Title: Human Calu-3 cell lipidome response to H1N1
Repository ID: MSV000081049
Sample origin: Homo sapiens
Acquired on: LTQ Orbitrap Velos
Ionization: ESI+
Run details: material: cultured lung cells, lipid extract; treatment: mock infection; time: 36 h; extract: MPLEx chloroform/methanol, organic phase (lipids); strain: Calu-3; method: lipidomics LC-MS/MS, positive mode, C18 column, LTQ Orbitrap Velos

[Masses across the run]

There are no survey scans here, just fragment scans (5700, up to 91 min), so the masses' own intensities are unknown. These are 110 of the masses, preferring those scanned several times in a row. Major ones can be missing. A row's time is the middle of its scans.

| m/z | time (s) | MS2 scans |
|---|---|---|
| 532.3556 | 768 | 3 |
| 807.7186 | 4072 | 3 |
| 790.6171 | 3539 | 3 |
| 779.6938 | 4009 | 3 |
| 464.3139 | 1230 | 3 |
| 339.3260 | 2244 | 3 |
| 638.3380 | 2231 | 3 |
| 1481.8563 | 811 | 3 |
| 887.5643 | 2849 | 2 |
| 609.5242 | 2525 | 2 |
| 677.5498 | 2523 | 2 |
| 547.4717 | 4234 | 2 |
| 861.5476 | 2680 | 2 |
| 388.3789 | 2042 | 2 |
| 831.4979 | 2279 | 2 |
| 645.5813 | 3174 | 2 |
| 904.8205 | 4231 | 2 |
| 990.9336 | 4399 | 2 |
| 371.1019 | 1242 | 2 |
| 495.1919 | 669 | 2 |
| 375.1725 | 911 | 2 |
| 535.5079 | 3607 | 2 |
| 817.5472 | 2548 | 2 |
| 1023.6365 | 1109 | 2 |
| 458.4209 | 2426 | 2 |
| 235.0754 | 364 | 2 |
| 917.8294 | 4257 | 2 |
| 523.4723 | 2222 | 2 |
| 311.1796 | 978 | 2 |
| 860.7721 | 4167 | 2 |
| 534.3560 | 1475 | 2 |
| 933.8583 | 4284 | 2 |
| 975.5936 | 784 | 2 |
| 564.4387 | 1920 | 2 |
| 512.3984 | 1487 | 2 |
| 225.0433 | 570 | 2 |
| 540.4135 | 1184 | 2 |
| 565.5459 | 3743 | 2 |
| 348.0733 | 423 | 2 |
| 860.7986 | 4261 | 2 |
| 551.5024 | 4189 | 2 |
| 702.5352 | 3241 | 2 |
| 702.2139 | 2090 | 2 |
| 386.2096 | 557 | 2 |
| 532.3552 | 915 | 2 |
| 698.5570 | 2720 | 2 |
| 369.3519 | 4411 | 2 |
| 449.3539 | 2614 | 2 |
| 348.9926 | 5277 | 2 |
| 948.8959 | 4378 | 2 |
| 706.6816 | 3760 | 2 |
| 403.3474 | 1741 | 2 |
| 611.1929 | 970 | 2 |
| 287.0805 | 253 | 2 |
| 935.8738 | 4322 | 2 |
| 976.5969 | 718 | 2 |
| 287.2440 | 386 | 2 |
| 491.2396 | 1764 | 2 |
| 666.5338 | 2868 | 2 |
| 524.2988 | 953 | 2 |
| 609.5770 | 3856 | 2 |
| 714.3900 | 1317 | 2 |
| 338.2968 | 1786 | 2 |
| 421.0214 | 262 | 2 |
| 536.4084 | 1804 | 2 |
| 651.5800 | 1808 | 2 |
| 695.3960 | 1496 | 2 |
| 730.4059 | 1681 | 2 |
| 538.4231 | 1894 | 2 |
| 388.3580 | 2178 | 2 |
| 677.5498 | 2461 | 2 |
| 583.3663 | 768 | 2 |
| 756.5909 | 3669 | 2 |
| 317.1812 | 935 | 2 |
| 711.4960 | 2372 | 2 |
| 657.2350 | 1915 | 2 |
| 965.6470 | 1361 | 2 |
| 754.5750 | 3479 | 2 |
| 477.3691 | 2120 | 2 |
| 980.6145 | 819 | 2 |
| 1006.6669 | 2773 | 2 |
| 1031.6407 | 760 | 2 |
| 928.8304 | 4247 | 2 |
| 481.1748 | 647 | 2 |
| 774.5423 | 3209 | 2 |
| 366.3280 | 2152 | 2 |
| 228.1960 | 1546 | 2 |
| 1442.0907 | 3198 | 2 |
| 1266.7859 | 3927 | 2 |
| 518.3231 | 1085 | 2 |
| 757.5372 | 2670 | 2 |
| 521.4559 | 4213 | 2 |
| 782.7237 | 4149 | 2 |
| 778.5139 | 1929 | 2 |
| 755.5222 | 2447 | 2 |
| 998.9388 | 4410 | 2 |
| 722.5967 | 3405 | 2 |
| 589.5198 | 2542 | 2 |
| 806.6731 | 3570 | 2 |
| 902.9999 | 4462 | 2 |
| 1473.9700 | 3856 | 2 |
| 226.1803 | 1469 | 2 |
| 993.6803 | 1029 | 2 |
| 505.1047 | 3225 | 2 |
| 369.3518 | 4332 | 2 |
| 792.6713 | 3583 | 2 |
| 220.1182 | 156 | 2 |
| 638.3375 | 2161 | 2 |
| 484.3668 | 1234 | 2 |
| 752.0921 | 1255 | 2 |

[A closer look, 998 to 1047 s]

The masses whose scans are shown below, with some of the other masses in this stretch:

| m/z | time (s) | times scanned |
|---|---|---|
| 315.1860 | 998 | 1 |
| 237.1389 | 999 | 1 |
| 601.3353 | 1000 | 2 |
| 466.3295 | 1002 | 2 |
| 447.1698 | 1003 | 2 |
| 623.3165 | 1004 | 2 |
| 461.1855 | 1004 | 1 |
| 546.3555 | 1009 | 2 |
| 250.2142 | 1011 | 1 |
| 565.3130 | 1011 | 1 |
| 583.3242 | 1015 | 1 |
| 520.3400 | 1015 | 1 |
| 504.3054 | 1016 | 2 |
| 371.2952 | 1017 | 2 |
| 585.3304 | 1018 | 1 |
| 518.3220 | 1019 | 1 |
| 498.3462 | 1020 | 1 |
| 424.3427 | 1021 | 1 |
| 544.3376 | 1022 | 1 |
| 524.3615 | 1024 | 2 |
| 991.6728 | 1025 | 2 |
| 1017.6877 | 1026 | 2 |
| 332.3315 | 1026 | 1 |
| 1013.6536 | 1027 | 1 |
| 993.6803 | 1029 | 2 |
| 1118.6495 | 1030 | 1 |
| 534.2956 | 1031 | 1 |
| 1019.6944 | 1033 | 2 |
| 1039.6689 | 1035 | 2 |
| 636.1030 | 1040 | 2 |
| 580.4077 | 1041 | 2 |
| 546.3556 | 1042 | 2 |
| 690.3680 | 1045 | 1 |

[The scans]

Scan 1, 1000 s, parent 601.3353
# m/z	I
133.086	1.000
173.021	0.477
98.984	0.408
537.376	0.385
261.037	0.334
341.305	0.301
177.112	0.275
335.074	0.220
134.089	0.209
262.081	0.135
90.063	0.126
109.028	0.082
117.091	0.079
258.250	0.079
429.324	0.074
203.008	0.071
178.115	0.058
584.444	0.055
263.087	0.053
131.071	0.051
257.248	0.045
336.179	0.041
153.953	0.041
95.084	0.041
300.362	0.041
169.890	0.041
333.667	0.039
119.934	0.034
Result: Tentatively the lipid LPI 18:0 (C27H53O12P, [M+H]+). Another ion of the same compound would help confirm this. (p = 0.69).
Peak assignments:
- 341.305 C21H41O3+
- 335.074 C9H20O11P+
- 261.037 C6H14O9P+
- 257.248 C16H33O2+
- 177.112 C8H17O4+
- 173.021 C3H10O6P+
- 133.086 C6H13O3+
- 131.071 C6H11O3+
- 117.091 C6H13O2+
- 109.028 C6H5O2+
- 98.984 H4O4P+

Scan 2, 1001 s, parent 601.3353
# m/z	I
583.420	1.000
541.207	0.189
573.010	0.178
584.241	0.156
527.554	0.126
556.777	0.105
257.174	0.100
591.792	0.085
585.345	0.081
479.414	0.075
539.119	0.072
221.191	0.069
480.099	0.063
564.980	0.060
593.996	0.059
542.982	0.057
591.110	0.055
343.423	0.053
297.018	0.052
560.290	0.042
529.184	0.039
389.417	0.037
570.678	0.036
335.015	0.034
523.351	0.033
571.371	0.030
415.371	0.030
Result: Composition C27H54O12P+; not identified further. Another ion of the same compound would help confirm this. Some main peaks are unassigned, so the spectrum may be mixed.

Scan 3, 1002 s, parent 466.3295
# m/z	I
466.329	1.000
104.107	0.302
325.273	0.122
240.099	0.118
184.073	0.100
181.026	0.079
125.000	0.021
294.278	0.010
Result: C23H49NO6P+; most likely C23H48NO6P as [M+H]+. No structure assigned. (p = 0.98). Class: Glycerophospholipids.
Peak assignments:
- 466.329 precursor
- 325.273 C20H37O3+
- 240.099 C8H19NO5P+
- 184.073 C5H15NO4P+
- 181.026 C5H10O5P+
- 125.000 C2H6O4P+
- 104.107 C5H14NO+

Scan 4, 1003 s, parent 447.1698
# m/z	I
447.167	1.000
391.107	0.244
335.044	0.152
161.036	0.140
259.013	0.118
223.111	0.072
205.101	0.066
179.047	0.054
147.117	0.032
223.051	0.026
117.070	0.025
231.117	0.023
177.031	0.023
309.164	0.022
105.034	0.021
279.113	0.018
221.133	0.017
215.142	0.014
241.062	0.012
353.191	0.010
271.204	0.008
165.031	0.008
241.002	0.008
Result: Neutral losses: C4H8 to 391.107. By mass alone: 147.117 C11H15+, 117.070 C9H9+. No confident formula. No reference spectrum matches.

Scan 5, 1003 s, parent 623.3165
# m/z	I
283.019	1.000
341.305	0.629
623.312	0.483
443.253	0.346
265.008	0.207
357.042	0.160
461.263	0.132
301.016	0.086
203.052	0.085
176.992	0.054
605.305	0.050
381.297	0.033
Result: Appears at about the same time as scan 1, and together they fit one molecule, C27H53O12P, as [M+H]+ there and [M+Na]+ here. Lipid LPI 18:0 (C27H53O12P, [M+Na]+); chains and positions are not fixed. (p = 0.92).
Peak assignments:
- 623.312 precursor
- 605.305 C27H51NaO11P+ (H2O lost)
- 461.263 C21H43NaO7P+ (C6H10O5 lost)
- 443.253 C21H41NaO6P+ (C6H12O6 lost)
- 341.305 C21H41O3+
- 283.019 C6H13NaO9P+
- 265.008 C6H11NaO8P+
- 203.052 C6H12NaO6+
- 176.992 C3H7NaO5P+

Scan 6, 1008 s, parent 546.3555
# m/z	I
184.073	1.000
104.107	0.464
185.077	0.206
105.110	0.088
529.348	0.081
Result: Lipid: LPC 20:3 (C28H52NO7P, [M+H]+).
Peak assignments:
- 184.073 C5H15NO4P+
- 104.107 C5H14NO+

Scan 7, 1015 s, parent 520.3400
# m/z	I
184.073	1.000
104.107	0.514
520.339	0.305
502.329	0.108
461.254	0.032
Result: [M+H]+ of LPC 18:2, C26H50NO7P (rule-based lipid annotation).
Peak assignments:
- 520.339 precursor
- 502.329 C26H49NO6P+ (H2O lost)
- 184.073 C5H15NO4P+
- 104.107 C5H14NO+

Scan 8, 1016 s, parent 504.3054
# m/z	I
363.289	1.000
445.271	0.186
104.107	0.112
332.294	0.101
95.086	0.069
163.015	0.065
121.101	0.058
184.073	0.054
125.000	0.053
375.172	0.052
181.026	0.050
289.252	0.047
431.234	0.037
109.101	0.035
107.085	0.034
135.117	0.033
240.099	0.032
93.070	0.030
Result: Composition C25H47NO7P+; not identified further. (p = 1.00).
Peak assignments:
- 445.271 C23H42O6P+ (C2H5NO lost)
- 363.289 C23H39O3+ (C2H8NO4P lost)
- 332.294 C22H38NO+ (C3H9O6P lost)
- 289.252 C20H33O+
- 184.073 C5H15NO4P+
- 181.026 C5H10O5P+
- 163.015 C5H8O4P+
- 125.000 C2H6O4P+
- 121.101 C9H13+
- 104.107 C5H14NO+
- 95.086 C7H11+

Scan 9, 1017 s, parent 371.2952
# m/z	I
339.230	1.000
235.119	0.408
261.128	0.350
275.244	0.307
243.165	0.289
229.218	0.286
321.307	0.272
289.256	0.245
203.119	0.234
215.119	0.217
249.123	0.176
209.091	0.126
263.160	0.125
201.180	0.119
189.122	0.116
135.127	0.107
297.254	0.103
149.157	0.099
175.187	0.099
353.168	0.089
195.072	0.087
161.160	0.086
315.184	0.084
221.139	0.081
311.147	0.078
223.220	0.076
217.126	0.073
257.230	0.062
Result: Composition C25H39O2+; not identified further. This scan alone may not settle the call. Some main peaks are unassigned, so the spectrum may be mixed.

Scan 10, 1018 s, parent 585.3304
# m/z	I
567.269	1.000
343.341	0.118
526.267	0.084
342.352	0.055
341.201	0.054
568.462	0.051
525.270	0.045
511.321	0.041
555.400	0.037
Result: Ion formula probably C27H52O11P+. The selected precursor is its M+2 isotope peak.

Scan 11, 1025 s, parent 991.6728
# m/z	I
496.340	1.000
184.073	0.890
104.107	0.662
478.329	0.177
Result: Composition C48H101N2O14P2+; not identified further. (p = 0.99).
Peak assignments:
- 184.073 C5H15NO4P+
- 104.107 C5H14NO+

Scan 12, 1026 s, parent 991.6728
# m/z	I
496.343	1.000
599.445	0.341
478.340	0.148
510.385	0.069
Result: Composition C48H101N2O14P2+; not identified further. This scan alone may not settle the call. (p = 0.97).
Peak assignments:
- 599.445 C29H63N2O10+
- 496.343 C31H46NO4+

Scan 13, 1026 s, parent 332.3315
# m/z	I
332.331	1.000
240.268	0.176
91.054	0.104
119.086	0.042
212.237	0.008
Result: Benzyl-dimethyl-tetradecylammonium, CCCCCCCCCCCCCC[N+](C)(C)Cc1ccccc1 or a close isomer (C23H42N, [M]+). (p = 0.96).
Chance of each structure for C23H42N [M]+:
- Benzyl-dimethyl-tetradecylammonium, CCCCCCCCCCCCCC[N+](C)(C)Cc1ccccc1 0.48
- other 0.52
Peak assignments:
- 332.331 precursor
- 240.268 C16H34N+ (C7H8 lost)
- 212.237 C14H30N+ (C9H12 lost)
- 119.086 C9H11+
- 91.054 C7H7+

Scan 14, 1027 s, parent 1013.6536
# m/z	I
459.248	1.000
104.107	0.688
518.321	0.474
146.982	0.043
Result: Composition C48H100N2NaO14P2+; not identified further. (p = 0.99). Class: Glycerophospholipids.
Peak assignments:
- 146.982 C2H5NaO4P+
- 104.107 C5H14NO+

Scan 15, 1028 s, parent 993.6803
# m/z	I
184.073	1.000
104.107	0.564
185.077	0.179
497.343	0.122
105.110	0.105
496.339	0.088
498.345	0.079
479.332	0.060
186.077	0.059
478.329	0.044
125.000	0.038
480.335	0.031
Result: Composition C48H101N2O14P2+; not identified further. The selected precursor is its M+2 isotope peak. (p = 0.92)

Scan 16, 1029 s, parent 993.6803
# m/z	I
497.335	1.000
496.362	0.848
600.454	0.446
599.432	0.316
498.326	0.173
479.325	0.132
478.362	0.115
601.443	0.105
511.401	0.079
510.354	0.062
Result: Ion formula probably C48H101N2O14P2+. The selected precursor is its M+2 isotope peak. (p = 0.87)

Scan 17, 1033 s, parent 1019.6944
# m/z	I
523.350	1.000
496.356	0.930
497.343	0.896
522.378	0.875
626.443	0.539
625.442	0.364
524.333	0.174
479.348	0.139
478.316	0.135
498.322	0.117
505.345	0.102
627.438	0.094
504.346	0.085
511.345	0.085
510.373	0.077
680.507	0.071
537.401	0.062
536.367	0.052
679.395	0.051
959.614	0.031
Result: Ion formula probably C56H100NaO14+. Another ion of the same compound would help confirm this.

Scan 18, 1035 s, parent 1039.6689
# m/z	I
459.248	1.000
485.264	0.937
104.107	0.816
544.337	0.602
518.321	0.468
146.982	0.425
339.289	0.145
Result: Tentatively the lipid LPC 18:2 (C26H50NO7P, [2M+H]+). Another ion of the same compound would help confirm this. (p = 0.53).
Peak assignments:
- 339.289 C21H39O3+
- 104.107 C5H14NO+

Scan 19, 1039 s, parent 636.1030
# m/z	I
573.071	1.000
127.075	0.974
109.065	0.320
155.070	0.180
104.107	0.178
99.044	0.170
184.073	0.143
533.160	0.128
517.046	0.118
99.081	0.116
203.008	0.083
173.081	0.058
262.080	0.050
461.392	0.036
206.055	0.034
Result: By mass alone: 127.075 C7H11O2+, 109.065 C7H9O+, 104.107 C5H14NO+, 99.081 C6H11O+, 99.044 C5H7O2+. No confident formula. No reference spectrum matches.

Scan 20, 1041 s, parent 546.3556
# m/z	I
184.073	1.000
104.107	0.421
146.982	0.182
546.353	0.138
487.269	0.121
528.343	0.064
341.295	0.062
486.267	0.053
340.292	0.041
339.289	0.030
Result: C28H53NO7P+; most likely C28H52NO7P as [M+H]+. No structure assigned. (p = 0.96). Class: Glycerophospholipids.
Peak assignments:
- 546.353 precursor
- 528.343 C28H51NO6P+ (H2O lost)
- 184.073 C5H15NO4P+
- 104.107 C5H14NO+

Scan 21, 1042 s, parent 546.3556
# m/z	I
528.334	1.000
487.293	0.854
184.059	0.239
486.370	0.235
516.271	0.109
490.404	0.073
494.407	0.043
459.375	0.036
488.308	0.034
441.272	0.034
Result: Composition C28H53NO7P+; not identified further. This scan alone may not settle the call. Some main peaks are unassigned, so the spectrum may be mixed.

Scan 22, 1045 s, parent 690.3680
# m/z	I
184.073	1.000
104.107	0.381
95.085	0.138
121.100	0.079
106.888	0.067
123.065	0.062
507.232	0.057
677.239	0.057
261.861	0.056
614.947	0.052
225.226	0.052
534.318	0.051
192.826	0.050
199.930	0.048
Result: By mass alone: 104.107 C5H14NO+, 95.085 C7H11+. Formula candidates: C37H58NO7P2+, score 0.12; C33H56NO14+, score 0.09. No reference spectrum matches.

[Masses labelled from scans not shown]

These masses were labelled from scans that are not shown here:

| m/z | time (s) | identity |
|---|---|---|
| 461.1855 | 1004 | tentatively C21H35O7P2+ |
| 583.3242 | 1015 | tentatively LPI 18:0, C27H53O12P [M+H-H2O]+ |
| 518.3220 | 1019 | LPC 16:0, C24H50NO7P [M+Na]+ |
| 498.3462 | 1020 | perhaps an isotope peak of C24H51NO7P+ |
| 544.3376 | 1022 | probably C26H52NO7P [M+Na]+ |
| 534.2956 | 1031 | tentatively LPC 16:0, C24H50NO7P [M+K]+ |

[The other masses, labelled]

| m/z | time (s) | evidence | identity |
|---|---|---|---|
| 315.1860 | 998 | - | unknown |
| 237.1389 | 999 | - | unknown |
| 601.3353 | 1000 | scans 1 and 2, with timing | probably [M+H]+ of the molecule that gives 623.3165 (LPI 18:0) |
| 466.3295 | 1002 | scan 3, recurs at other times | probably C23H48NO6P [M+H]+ (perhaps background, or a peak's tail) |
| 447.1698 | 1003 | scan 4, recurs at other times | unknown (perhaps background, or a peak's tail) |
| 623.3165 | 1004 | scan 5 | LPI 18:0, C27H53O12P [M+Na]+ |
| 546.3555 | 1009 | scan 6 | LPC 20:3, C28H52NO7P [M+H]+ |
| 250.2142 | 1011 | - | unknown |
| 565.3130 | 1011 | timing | probably [M+H-2H2O]+ of the molecule that gives 583.3242 (tentatively LPI 18:0) |
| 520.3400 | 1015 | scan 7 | LPC 18:2, C26H50NO7P [M+H]+ |
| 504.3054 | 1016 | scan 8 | C25H47NO7P+ |
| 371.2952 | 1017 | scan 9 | probably C25H39O2+ (the spectrum may be mixed) |
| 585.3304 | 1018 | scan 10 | perhaps an isotope peak of C27H52O11P+ |
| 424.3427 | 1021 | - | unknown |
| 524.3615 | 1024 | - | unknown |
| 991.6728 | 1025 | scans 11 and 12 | C48H101N2O14P2+ |
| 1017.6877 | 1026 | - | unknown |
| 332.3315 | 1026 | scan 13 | Benzyl-dimethyl-tetradecylammonium or an isomer, C23H42N [M]+, usually a lab contaminant |
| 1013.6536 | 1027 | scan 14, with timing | probably [2M+Na]+ of the molecule that gives 534.2956 (tentatively LPC 16:0) |
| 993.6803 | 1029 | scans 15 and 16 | perhaps an isotope peak of C48H101N2O14P2+ |
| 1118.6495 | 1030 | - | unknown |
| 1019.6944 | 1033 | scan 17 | tentatively C56H100NaO14+ |
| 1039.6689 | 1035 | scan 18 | tentatively LPC 18:2, C26H50NO7P [2M+H]+ |
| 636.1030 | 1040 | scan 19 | unknown |
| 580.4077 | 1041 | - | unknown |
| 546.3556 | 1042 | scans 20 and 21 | probably C28H52NO7P [M+H]+ |
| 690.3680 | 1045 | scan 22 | unknown |

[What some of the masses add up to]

- At 1004 s, 2 masses probably come from one molecule, LPI 18:0 (C27H53O12P): 623.3165 [M+Na]+ and 601.3353 [M+H]+.
- At 1015 s, 2 masses probably come from one molecule, tentatively LPI 18:0 (C27H53O12P): 583.3242 [M+H-H2O]+ and 565.3130 [M+H-2H2O]+.
- At 1031 s, 2 masses probably come from one molecule, tentatively LPC 16:0 (C24H50NO7P): 534.2956 [M+K]+ and 1013.6536 [2M+Na]+.